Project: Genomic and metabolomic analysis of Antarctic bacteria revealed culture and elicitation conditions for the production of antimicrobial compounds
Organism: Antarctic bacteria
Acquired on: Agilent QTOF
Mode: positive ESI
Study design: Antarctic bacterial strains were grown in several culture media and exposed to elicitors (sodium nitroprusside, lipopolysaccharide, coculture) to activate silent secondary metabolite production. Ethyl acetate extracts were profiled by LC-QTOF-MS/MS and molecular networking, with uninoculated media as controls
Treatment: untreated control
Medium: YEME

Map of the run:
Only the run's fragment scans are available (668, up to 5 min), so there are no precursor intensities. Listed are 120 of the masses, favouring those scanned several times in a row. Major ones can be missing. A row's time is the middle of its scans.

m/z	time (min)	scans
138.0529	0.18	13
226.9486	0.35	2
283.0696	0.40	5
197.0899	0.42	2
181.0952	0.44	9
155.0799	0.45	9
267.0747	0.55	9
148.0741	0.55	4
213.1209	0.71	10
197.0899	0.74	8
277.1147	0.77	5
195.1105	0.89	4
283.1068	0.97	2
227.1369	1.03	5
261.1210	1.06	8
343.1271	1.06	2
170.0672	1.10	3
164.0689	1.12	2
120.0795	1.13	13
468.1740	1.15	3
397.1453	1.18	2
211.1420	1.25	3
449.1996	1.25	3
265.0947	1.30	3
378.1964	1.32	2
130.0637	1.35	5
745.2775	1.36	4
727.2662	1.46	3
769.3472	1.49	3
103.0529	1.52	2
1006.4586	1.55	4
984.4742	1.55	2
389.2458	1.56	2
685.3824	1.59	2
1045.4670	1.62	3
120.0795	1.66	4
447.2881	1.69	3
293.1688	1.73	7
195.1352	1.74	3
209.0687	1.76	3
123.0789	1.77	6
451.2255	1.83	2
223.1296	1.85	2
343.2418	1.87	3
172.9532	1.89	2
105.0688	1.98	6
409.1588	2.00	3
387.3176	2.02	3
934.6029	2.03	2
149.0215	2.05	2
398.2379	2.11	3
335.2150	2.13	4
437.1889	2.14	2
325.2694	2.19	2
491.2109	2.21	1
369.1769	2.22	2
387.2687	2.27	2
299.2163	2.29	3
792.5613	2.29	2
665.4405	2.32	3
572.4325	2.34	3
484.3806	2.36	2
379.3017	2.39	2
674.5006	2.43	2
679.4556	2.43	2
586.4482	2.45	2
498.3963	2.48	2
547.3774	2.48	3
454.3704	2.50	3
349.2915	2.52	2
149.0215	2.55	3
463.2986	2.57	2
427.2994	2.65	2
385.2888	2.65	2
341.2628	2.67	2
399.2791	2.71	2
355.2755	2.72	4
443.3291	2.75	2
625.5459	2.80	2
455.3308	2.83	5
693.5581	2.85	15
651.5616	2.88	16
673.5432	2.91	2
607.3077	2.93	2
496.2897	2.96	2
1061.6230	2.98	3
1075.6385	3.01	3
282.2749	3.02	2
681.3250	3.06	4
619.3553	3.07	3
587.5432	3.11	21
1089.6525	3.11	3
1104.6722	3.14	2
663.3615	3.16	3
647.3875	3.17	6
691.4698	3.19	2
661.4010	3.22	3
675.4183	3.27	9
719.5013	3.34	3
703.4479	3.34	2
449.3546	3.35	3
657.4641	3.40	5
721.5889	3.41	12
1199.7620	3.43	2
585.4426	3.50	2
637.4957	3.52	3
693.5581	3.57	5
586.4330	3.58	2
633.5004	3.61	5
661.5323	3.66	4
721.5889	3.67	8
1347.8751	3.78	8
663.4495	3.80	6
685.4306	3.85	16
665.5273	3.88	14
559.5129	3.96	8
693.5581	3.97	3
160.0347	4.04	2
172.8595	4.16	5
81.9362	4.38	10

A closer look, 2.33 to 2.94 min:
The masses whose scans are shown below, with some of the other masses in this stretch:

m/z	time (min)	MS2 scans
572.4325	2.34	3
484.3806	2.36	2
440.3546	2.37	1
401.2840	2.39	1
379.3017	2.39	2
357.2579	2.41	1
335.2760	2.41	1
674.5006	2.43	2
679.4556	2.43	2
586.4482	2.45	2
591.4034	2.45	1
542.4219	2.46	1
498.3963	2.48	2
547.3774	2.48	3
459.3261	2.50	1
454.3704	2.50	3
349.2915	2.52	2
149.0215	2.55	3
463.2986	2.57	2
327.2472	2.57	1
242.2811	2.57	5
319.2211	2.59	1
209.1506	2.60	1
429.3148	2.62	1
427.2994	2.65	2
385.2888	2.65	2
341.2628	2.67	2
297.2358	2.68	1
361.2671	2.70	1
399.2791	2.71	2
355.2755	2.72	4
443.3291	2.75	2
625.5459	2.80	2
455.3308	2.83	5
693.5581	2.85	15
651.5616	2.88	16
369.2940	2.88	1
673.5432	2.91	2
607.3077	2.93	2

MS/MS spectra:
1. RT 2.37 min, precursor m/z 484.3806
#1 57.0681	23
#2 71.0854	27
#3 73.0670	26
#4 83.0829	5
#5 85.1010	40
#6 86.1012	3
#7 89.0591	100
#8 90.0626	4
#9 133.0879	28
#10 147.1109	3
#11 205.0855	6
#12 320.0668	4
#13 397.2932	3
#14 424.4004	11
Composition C24H54NO8+; not identified further. Class: Organooxygen compounds.
Fragment ions:
m/z 57.0681 C4H9+
m/z 71.0854 C5H11+
m/z 85.1010 C6H13+
m/z 89.0591 C4H9O2+

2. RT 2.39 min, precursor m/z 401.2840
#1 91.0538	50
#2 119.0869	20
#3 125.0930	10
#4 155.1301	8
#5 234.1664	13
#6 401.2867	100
C20H42NaO6+; most likely C20H42O6 as [M+Na]+. No structure assigned. Class: Organooxygen compounds. Another ion of the same compound would help confirm this.
Fragment ions:
m/z 91.0538 C7H7+
m/z 125.0930 C6H14NaO+
m/z 401.2867 C20H42NaO6+ (precursor)

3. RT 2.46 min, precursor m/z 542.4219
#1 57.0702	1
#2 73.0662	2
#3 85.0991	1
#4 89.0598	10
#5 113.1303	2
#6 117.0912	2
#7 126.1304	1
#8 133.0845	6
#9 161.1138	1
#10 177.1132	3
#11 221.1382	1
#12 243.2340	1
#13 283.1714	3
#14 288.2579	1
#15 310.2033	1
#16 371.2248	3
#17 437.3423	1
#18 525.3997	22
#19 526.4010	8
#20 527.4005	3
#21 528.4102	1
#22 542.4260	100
C27H60NO9+; most likely C27H56O9 as [M+NH4]+. No structure assigned. Class: Organooxygen compounds.
Ranked candidates for C27H56O9 [M+NH4]+:
CCCCCCCCCCCOCCOCCOCCOCCOCCOCCOCCOCCO: 0.47
not listed: 0.53
Fragment ions:
m/z 57.0702 C4H9+
m/z 89.0598 C4H9O2+
m/z 117.0912 C6H13O2+
m/z 133.0845 C6H13O3+
m/z 177.1132 C8H17O4+
m/z 283.1714 C12H27O7+
m/z 371.2248 C16H35O9+
m/z 437.3423 C23H49O7+
m/z 525.3997 C27H57O9+ loss of NH3
m/z 542.4260 C27H60NO9+ (precursor)

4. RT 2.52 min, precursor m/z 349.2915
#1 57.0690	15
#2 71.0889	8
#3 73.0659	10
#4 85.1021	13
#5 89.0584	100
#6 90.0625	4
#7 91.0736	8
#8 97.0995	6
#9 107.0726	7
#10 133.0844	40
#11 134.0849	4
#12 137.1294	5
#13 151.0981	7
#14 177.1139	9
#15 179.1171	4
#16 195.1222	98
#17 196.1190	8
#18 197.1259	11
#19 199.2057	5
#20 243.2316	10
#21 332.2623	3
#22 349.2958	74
C19H41O5+; most likely C19H40O5 as [M+H]+. No structure assigned. Class: Organooxygen compounds.
Fragment ions:
m/z 57.0690 C4H9+
m/z 73.0659 C4H9O+
m/z 85.1021 C6H13+
m/z 91.0736 C4H11O2+
m/z 97.0995 C7H13+
m/z 195.1222 C8H19O5+
m/z 199.2057 C13H27O+
m/z 243.2316 C15H31O2+
m/z 349.2958 C19H41O5+ (precursor)

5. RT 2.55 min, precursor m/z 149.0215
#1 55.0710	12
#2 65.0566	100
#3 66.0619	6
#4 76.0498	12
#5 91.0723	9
Ion formula probably C8H5O3+. This scan alone may not settle the call. Much of the strong signal is not assigned to this ion.

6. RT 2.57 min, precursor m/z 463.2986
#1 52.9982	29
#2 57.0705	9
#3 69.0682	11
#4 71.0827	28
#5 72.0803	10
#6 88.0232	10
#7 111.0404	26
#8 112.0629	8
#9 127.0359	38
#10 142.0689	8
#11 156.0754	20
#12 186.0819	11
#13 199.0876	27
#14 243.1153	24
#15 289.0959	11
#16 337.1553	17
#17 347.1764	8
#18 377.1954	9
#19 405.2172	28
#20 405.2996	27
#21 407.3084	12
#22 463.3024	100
Ion formula probably C25H44NaO6+. This scan alone may not settle the call.

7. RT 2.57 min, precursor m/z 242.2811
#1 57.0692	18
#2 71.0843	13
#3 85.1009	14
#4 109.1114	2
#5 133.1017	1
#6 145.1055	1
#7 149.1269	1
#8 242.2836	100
Composition C16H36N+; not identified further. Class: Organonitrogen compounds.
Fragment ions:
m/z 57.0692 C4H9+
m/z 71.0843 C5H11+
m/z 85.1009 C6H13+
m/z 242.2836 C16H36N+ (precursor)

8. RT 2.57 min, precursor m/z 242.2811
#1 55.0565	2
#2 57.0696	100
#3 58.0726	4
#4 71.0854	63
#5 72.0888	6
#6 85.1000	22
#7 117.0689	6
Composition C16H36N+; not identified further. Class: Organonitrogen compounds.
Fragment ions:
m/z 57.0696 C4H9+
m/z 71.0854 C5H11+
m/z 85.1000 C6H13+

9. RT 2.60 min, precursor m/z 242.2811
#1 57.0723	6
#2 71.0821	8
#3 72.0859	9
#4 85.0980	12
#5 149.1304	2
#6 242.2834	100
Composition C16H36N+; not identified further. This scan alone may not settle the call.

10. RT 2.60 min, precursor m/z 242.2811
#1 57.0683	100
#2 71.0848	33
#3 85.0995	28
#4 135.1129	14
Composition C16H36N+; not identified further. Class: Organonitrogen compounds.
Fragment ions:
m/z 57.0683 C4H9+
m/z 71.0848 C5H11+
m/z 85.0995 C6H13+

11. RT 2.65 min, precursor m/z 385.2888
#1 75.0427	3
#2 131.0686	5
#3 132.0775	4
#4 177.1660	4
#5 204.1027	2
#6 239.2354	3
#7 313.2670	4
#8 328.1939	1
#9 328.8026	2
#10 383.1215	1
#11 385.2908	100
Composition C20H42NaO5+; not identified further. Another ion of the same compound would help confirm this.

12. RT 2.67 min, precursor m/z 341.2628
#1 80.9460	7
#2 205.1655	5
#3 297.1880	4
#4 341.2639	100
Ion formula probably C18H38NaO4+. Another ion of the same compound would help confirm this.

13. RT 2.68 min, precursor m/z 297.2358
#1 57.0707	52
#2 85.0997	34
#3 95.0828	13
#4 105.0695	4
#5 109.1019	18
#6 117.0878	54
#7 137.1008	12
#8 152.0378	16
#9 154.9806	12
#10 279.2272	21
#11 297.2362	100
Mass differences fit H2O to 279.2272. Low-mass fragments fit 109.1019 C8H13+, 85.0997 C6H13+, 57.0707 C4H9+.

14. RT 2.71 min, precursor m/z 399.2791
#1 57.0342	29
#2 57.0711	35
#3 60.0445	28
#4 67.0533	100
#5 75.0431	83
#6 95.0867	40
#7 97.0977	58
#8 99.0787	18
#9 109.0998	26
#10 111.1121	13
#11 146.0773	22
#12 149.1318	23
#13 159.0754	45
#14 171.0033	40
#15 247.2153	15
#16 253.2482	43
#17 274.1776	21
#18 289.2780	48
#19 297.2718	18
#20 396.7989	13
Low-mass fragments fit 95.0867 C7H11+, 75.0431 C3H7O2+, 60.0445 C2H6NO+, 57.0711 C4H9+, 57.0342 C3H5O+.

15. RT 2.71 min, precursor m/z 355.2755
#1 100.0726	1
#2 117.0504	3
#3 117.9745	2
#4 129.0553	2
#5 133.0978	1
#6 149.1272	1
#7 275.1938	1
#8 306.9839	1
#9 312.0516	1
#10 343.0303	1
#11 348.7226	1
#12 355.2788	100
Likely siloxane background ion. This scan alone may not settle the call.

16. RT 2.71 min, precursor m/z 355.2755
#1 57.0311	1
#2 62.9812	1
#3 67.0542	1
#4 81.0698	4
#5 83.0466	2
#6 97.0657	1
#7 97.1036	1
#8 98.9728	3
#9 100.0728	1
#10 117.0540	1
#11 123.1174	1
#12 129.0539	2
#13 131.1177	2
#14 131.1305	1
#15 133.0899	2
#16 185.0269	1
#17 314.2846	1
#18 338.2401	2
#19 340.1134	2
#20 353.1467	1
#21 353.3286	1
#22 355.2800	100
Likely siloxane background ion. This scan alone may not settle the call.

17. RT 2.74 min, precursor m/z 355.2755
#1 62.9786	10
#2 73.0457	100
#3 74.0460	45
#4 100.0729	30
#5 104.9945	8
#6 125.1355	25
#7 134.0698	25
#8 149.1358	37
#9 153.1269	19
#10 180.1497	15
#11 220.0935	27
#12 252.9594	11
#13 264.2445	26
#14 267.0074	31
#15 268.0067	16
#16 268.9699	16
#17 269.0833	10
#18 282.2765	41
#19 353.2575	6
Likely siloxane background ion. This scan alone may not settle the call.

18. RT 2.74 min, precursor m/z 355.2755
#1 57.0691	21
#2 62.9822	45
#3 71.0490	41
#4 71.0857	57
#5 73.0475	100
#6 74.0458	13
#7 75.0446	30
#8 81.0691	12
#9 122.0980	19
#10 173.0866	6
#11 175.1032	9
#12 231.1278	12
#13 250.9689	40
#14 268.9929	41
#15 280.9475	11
Likely siloxane background ion. This scan alone may not settle the call.

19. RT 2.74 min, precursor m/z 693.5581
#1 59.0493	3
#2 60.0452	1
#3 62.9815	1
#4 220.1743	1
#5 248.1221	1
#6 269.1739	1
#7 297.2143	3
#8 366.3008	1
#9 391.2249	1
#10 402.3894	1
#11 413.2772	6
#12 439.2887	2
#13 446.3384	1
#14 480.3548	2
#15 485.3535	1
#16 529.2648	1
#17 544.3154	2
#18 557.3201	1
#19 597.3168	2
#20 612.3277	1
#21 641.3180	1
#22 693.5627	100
Low-mass fragments fit 60.0452 C2H6NO+, 59.0493 C3H7O+.

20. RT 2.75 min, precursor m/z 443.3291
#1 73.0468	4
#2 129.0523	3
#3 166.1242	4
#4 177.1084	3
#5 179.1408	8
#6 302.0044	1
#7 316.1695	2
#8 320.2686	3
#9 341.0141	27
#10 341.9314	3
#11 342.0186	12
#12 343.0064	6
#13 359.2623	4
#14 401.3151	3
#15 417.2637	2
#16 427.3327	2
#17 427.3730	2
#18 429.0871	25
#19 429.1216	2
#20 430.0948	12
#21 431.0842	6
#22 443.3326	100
Likely siloxane background ion. This scan alone may not settle the call.

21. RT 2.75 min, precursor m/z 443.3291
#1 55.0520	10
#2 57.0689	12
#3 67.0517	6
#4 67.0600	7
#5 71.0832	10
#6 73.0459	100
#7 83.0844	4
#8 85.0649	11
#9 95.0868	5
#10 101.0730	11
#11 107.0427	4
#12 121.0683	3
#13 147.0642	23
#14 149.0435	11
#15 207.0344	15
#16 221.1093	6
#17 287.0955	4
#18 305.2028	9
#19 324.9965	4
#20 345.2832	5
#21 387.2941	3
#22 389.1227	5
Likely siloxane background ion. This scan alone may not settle the call.

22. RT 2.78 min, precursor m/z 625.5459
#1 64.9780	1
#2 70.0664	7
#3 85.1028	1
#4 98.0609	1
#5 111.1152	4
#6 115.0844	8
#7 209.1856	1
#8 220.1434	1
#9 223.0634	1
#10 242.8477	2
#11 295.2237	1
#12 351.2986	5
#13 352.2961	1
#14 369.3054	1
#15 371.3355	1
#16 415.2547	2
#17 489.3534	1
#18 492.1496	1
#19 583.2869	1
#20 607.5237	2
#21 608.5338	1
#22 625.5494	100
Ion formula probably C37H73N2O5+. This scan alone may not settle the call.

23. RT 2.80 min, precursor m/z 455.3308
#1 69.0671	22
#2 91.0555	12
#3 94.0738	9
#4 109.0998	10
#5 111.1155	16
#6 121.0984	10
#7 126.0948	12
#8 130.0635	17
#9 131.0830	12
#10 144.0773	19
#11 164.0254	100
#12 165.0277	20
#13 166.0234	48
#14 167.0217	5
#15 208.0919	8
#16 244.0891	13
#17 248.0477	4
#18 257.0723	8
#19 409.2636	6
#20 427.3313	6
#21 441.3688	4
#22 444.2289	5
Ion formula probably C24H48NaO6+. This scan alone may not settle the call.

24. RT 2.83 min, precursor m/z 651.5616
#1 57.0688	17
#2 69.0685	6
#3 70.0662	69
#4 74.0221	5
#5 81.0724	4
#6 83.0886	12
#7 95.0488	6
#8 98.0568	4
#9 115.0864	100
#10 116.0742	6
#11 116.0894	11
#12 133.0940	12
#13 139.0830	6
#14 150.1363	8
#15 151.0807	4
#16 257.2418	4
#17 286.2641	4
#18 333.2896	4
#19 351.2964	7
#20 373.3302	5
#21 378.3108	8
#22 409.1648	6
C39H75N2O5+; most likely C39H74N2O5 as [M+H]+. No structure assigned. Class: Carboxylic acids and derivatives.
Ranked candidates for C39H74N2O5 [M+H]+:
CCCCCCCCC=CCCCCCCCC(=O)OC(CCCCCCCCCCCCC)CC(=O)NC(CCCN)C(=O)O (in silico): 0.12
CCCCCCCCC=CCCCCCCCC(=O)OC(CCCCCCCC)CCCCCCC(=O)NC(CCCN)C(=O)O: 0.08
CCCCCCC=CCCCCCCCC(=O)OC(CCCCCCCCC)CCCCCCCC(=O)NC(CCCN)C(=O)O: 0.05
not listed: 0.75
Fragment ions:
m/z 57.0688 C4H9+
m/z 69.0685 C5H9+
m/z 70.0662 C4H8N+
m/z 74.0221 C2H4NO2+
m/z 95.0488 C6H7O+
m/z 115.0864 C5H11N2O+
m/z 351.2964 C21H39N2O2+
m/z 373.3302 C22H45O4+

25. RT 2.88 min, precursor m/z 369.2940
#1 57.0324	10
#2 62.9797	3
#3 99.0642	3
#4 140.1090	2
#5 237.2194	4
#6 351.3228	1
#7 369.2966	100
Likely siloxane background ion. This scan alone may not settle the call.

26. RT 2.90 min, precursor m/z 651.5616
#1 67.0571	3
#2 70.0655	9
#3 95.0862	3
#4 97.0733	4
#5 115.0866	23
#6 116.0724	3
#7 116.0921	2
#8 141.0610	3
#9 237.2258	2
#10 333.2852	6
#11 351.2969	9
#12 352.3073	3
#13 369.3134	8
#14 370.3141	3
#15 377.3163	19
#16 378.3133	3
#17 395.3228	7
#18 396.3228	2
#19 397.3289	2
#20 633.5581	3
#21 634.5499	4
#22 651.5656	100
C39H75N2O5+; most likely C39H74N2O5 as [M+H]+. No structure assigned. Class: Carboxylic acids and derivatives.
Ranked candidates for C39H74N2O5 [M+H]+:
CCCCCCC=CCCCCCCCC(CC(=O)NC(CCCN)C(=O)O)OC(=O)CCCCCCCCCCCCCCC (in silico): 0.13
CCCCCCCCC=CC(CCCCCCC(=O)NC(CCCN)C(=O)O)OC(=O)CCCCCCCCCCCCCCC: 0.06
not listed: 0.81
Fragment ions:
m/z 70.0655 C4H8N+
m/z 95.0862 C7H11+
m/z 115.0866 C5H11N2O+
m/z 351.2969 C21H39N2O2+
m/z 369.3134 C21H41N2O3+
m/z 377.3163 C23H41N2O2+
m/z 395.3228 C23H43N2O3+
m/z 633.5581 C39H73N2O4+ loss of H2O
m/z 651.5656 C39H75N2O5+ (precursor)

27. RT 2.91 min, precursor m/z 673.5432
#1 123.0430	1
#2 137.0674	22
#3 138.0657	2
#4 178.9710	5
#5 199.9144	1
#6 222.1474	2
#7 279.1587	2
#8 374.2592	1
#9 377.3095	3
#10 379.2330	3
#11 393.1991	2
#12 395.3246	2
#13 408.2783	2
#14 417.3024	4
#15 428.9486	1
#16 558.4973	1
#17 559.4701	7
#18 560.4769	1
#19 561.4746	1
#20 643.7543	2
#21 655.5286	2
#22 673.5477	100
Elutes with scan 24, and the two masses fit one molecule, C39H74N2O5, as [M+H]+ there and [M+Na]+ here. That would make the ion C39H74N2NaO5+.
Fragment ions:
m/z 123.0430 C7H7O2+
m/z 137.0674 C5H10N2NaO+
m/z 279.1587 C16H23O4+
m/z 377.3095 C21H42N2NaO2+
m/z 673.5477 C39H74N2NaO5+ (precursor)

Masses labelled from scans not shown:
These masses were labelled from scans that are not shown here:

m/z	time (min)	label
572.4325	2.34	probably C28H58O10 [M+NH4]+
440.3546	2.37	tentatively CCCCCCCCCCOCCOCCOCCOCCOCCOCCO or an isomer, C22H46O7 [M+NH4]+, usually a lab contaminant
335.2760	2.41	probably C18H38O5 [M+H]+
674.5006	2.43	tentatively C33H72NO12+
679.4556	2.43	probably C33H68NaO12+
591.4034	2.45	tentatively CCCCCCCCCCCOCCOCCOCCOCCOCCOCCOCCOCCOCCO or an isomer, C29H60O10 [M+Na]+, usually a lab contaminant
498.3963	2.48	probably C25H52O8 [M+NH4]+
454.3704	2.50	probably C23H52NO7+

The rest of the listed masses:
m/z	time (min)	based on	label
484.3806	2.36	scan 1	C24H54NO8+
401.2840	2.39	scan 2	probably C20H42O6 [M+Na]+
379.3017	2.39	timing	probably [M+H]+ of the molecule that gives 401.2840 (C20H42O6)
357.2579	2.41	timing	probably [M+Na]+ of the molecule that gives 335.2760 (C18H38O5)
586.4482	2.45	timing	probably [M+NH4]+ of the molecule that gives 591.4034 (tentatively CCCCCCCCCCCOCCOCCOCCOCCOCCOCCOCCOCCOCCO or an isomer), usually a lab contaminant
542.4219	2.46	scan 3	probably C27H56O9 [M+NH4]+
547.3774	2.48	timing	probably [M+Na]+ of the molecule that gives 542.4219 (C27H56O9)
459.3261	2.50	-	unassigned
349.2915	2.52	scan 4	probably C19H40O5 [M+H]+
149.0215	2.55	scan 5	tentatively C8H5O3+ (the spectrum may be mixed)
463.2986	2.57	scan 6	tentatively C25H44NaO6+
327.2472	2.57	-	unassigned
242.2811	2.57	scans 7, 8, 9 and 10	C16H36N+
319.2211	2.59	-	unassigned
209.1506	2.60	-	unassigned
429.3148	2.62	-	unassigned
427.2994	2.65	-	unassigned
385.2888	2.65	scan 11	probably C20H42NaO5+
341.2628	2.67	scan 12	tentatively C18H38NaO4+
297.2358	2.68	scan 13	unassigned
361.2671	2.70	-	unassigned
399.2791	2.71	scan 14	unassigned
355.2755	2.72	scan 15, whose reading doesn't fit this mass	unassigned
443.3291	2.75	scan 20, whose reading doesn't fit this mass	unassigned
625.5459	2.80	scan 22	tentatively C37H73N2O5+
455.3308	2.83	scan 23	tentatively C24H48NaO6+
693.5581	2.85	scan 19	unassigned
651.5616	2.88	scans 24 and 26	probably C39H74N2O5 [M+H]+
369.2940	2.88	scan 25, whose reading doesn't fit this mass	unassigned
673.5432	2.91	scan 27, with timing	probably [M+Na]+ of the molecule that gives 651.5616 (C39H74N2O5)
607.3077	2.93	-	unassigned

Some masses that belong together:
- At 2.39 min, 2 masses probably come from one molecule, C20H42O6: 401.2840 [M+Na]+ and 379.3017 [M+H]+.
- At 2.41 min, 2 masses probably come from one molecule, C18H38O5: 335.2760 [M+H]+ and 357.2579 [M+Na]+.
- At 2.45 min, 2 masses probably come from one molecule, tentatively CCCCCCCCCCCOCCOCCOCCOCCOCCOCCOCCOCCOCCO or an isomer (C29H60O10), usually a lab contaminant: 591.4034 [M+Na]+ and 586.4482 [M+NH4]+.
- At 2.46 min, 2 masses probably come from one molecule, C27H56O9: 542.4219 [M+NH4]+ and 547.3774 [M+Na]+.
- At 2.88 min, 2 masses probably come from one molecule, C39H74N2O5: 651.5616 [M+H]+ and 673.5432 [M+Na]+.